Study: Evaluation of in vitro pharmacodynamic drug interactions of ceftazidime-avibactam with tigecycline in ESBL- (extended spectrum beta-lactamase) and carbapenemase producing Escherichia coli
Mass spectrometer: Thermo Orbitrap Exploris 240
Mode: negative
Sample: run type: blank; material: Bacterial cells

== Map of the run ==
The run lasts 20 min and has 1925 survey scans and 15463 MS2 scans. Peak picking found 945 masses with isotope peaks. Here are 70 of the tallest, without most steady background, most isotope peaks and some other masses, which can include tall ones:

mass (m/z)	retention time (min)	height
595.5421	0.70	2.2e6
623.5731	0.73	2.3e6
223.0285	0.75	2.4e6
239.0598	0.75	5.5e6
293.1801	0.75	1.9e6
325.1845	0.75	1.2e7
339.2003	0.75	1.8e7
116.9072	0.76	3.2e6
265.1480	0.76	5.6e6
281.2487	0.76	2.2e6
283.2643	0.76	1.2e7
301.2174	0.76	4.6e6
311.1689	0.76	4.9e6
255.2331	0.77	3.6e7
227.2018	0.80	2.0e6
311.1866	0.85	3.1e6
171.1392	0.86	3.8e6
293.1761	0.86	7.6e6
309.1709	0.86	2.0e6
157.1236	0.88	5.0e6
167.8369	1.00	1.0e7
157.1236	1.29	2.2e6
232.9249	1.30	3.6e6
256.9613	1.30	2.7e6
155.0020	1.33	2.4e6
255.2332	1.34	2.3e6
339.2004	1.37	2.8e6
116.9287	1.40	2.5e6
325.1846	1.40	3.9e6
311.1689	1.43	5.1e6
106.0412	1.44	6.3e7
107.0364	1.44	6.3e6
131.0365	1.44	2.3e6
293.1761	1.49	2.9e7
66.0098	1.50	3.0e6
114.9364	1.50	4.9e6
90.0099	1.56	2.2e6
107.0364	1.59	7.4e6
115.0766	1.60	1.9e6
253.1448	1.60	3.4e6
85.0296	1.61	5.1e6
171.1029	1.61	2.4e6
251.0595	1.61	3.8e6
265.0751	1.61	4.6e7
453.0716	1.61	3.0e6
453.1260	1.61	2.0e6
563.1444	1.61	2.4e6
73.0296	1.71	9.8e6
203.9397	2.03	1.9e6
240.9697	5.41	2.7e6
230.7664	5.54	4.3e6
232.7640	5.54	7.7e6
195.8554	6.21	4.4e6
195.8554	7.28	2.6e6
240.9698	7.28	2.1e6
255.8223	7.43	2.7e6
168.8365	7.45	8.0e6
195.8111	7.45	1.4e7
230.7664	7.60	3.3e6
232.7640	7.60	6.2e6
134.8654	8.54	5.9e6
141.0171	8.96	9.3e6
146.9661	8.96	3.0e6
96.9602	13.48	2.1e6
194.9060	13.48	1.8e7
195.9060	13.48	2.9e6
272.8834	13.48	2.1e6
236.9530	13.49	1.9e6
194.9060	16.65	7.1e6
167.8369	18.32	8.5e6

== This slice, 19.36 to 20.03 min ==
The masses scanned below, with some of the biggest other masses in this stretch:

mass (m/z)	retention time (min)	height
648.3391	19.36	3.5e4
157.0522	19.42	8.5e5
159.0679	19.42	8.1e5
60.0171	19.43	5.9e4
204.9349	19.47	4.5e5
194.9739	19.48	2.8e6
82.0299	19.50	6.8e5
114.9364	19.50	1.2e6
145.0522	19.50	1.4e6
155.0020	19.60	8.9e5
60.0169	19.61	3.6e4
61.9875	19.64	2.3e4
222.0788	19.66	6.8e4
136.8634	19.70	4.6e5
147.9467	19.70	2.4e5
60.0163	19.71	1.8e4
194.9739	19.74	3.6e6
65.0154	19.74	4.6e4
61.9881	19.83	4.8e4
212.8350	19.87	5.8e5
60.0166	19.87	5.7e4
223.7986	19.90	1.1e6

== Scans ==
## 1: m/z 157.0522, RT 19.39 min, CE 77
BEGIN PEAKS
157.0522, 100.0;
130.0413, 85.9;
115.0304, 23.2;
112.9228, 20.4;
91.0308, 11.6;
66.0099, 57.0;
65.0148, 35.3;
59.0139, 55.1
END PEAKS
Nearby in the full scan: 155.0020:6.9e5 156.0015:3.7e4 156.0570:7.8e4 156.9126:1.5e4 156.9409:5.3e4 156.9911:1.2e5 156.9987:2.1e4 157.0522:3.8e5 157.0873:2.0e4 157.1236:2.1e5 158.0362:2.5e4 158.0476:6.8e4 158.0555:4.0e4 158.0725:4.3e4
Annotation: C8H5N4-; most likely C8H6N4 as [M-H]-. No structure assigned. (p = 0.90) The spectrum may be mixed.
Annotated peaks:
  157.0522 = C8H5N4- (precursor)
  130.0413 = C7H4N3-
  91.0308 = C5H3N2-
  65.0148 = C3HN2-
Possible structures for C8H6N4 [M-H]- (probability):
  [3-(cyanoamino)phenyl]cyanamide, N#CNc1cccc(NC#N)c1 (6%)
  [2-(cyanoamino)phenyl]cyanamide, N#CNc1ccccc1NC#N (6%)
  quinoxaline-2,3-diimine, N=C1N=c2ccccc2=NC1=N (5%)
  [4-(cyanoamino)phenyl]cyanamide, N#CNc1ccc(NC#N)cc1 (4%)
  not listed (79%)

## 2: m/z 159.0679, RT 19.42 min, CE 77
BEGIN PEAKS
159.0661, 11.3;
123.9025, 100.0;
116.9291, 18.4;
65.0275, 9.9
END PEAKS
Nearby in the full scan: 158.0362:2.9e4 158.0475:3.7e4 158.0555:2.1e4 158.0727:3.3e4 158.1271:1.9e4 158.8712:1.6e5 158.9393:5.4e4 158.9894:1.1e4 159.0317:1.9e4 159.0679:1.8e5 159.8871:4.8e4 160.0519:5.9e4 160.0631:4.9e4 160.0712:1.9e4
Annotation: Ion formula probably C8H7N4-. A better scan would help confirm this. Some main peaks are unassigned, so the spectrum may be mixed. The spectrum may be mixed.

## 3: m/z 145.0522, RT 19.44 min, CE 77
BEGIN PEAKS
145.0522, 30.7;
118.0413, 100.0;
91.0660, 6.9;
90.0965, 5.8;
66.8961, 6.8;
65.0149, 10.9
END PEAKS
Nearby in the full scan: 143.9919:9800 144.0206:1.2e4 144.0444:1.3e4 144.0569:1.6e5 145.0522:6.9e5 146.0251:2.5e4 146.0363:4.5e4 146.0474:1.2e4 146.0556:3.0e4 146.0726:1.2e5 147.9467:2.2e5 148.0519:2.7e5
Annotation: Ion formula probably C7H5N4-. (p = 0.51).
Annotated peaks:
  145.0522 = C7H5N4- (precursor)
  118.0413 = C6H4N3-
  65.0149 = C3HN2-

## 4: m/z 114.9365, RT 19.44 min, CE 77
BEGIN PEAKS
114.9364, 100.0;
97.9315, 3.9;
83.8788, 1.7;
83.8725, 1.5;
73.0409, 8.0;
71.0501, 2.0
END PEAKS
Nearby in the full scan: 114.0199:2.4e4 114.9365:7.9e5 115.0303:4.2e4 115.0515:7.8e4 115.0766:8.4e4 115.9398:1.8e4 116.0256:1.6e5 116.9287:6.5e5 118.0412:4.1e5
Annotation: Unknown.

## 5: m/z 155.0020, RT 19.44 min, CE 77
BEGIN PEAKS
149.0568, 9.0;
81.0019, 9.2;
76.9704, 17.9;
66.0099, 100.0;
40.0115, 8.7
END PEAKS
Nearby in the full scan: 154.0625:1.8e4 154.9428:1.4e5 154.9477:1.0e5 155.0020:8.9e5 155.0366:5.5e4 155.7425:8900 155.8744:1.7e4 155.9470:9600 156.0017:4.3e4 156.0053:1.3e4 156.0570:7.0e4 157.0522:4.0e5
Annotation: Ion formula probably C3H7O5S-. A better scan would help confirm this.

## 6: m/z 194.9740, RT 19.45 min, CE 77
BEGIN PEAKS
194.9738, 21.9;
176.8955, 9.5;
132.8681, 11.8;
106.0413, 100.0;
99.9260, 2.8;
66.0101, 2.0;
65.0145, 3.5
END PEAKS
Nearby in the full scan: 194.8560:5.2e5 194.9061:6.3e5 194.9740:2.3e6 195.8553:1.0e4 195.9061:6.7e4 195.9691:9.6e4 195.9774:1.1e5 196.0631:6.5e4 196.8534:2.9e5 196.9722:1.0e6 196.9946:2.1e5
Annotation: Likely inorganic or metal-containing ion. A better scan would help confirm this. (p = 0.78)

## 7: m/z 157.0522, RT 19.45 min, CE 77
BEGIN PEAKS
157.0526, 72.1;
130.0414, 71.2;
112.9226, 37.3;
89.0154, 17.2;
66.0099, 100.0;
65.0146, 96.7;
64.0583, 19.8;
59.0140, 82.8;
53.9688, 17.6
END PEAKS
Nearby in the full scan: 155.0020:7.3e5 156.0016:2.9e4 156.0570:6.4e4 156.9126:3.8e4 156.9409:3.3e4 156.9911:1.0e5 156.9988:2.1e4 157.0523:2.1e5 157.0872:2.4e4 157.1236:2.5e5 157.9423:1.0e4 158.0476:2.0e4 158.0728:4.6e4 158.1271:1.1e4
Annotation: Ion formula probably C8H5N4-. (p = 0.67) The spectrum may be mixed.
Annotated peaks:
  157.0526 = C8H5N4- (precursor)
  130.0414 = C7H4N3-
  65.0146 = C3HN2-
Possible structures for C8H6N4 [M-H]- (probability):
  1H-benzimidazol-2-ylcyanamide, N#CNc1nc2ccccc2[nH]1 (12%)
  anilino(cyano)cyanamide, N#CN(C#N)Nc1ccccc1 (6%)
  5,6-dimethylpyrazine-2,3-dicarbonitrile, Cc1nc(C#N)c(C#N)nc1C (3%)
  not listed (79%)

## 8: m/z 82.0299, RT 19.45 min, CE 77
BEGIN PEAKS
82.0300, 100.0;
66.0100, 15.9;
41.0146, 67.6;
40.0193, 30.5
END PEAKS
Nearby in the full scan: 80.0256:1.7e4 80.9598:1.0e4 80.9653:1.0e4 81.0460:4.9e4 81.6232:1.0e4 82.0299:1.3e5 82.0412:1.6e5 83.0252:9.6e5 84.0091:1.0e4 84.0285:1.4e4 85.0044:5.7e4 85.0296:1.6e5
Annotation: Ion formula probably C4H4NO-. A better scan would help confirm this. The spectrum may be mixed.

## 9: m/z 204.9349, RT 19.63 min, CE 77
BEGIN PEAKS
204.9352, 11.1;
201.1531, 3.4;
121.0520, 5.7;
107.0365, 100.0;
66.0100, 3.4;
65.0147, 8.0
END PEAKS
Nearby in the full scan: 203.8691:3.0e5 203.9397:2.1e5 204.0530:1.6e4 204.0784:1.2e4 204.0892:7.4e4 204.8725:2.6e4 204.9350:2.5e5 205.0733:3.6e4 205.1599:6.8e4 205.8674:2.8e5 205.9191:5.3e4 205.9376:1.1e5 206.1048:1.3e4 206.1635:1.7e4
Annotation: Not annotated.

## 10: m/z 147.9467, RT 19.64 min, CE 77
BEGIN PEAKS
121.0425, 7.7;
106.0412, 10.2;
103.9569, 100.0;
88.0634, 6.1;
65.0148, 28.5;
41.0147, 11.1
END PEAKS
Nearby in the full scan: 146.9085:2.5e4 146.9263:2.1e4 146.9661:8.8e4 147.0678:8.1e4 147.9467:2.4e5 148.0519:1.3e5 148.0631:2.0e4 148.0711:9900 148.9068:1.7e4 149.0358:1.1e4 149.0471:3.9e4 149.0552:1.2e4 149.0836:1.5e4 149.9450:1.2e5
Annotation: Likely inorganic or metal-containing ion. (p = 0.80)

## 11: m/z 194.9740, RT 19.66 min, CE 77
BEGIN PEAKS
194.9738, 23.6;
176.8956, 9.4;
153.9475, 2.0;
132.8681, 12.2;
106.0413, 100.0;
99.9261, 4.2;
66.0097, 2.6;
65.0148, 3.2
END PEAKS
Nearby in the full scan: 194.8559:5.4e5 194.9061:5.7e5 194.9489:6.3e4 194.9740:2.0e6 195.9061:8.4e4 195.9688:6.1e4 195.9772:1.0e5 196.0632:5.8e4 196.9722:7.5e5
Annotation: Likely inorganic or metal-containing ion. A better scan would help confirm this. (p = 0.78)

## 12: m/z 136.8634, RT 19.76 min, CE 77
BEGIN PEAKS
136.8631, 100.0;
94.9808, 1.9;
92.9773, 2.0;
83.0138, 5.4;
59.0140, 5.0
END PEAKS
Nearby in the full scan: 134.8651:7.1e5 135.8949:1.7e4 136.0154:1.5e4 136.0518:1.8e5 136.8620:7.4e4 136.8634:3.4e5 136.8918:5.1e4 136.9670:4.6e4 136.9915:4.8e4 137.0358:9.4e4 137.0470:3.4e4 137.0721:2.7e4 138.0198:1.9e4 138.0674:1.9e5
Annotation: Likely inorganic or metal-containing ion. A better scan would help confirm this. (p = 0.78) The spectrum may be mixed.

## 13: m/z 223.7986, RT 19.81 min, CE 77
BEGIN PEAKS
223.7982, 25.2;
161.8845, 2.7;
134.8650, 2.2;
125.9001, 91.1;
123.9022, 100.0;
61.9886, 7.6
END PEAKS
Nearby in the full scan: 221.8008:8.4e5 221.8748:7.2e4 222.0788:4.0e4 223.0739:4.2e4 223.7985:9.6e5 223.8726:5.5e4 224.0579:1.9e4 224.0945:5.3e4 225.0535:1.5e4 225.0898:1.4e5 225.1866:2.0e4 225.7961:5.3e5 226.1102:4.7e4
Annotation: Likely inorganic or metal-containing ion. A better scan would help confirm this. (p = 0.78)

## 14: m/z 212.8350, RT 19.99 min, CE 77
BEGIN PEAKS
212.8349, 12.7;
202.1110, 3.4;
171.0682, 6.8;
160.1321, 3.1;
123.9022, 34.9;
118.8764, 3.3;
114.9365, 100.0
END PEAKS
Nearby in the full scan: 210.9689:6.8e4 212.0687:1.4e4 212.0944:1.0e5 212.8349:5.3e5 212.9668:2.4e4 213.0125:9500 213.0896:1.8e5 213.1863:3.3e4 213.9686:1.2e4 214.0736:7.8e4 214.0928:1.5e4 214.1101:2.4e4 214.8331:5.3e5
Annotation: Likely inorganic or metal-containing ion. (p = 0.80)

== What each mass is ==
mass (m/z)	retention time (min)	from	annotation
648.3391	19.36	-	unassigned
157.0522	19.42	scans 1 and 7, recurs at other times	probably C8H6N4 [M-H]- (the spectrum may be mixed) (perhaps background, or a peak's tail)
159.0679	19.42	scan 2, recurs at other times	tentatively C8H7N4- (the spectrum may be mixed) (perhaps background, or a peak's tail)
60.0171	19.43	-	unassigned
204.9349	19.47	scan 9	unassigned
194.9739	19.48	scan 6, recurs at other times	probably an inorganic or metal-containing ion (perhaps background, or a peak's tail)
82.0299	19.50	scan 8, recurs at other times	tentatively C4H4NO- (the spectrum may be mixed) (perhaps background, or a peak's tail)
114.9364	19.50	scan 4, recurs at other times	unassigned (perhaps background, or a peak's tail)
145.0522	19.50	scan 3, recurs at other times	tentatively C7H5N4- (perhaps background, or a peak's tail)
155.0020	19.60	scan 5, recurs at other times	tentatively C3H7O5S- (perhaps background, or a peak's tail)
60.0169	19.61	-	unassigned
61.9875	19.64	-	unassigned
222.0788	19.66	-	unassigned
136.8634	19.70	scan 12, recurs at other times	probably an inorganic or metal-containing ion (perhaps background, or a peak's tail)
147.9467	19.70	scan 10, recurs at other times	probably an inorganic or metal-containing ion (perhaps background, or a peak's tail)
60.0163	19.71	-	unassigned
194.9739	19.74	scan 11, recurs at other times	probably an inorganic or metal-containing ion (perhaps background, or a peak's tail)
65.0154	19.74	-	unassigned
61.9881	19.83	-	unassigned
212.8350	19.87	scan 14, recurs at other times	probably an inorganic or metal-containing ion (perhaps background, or a peak's tail)
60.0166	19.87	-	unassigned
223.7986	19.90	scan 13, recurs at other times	probably an inorganic or metal-containing ion (perhaps background, or a peak's tail)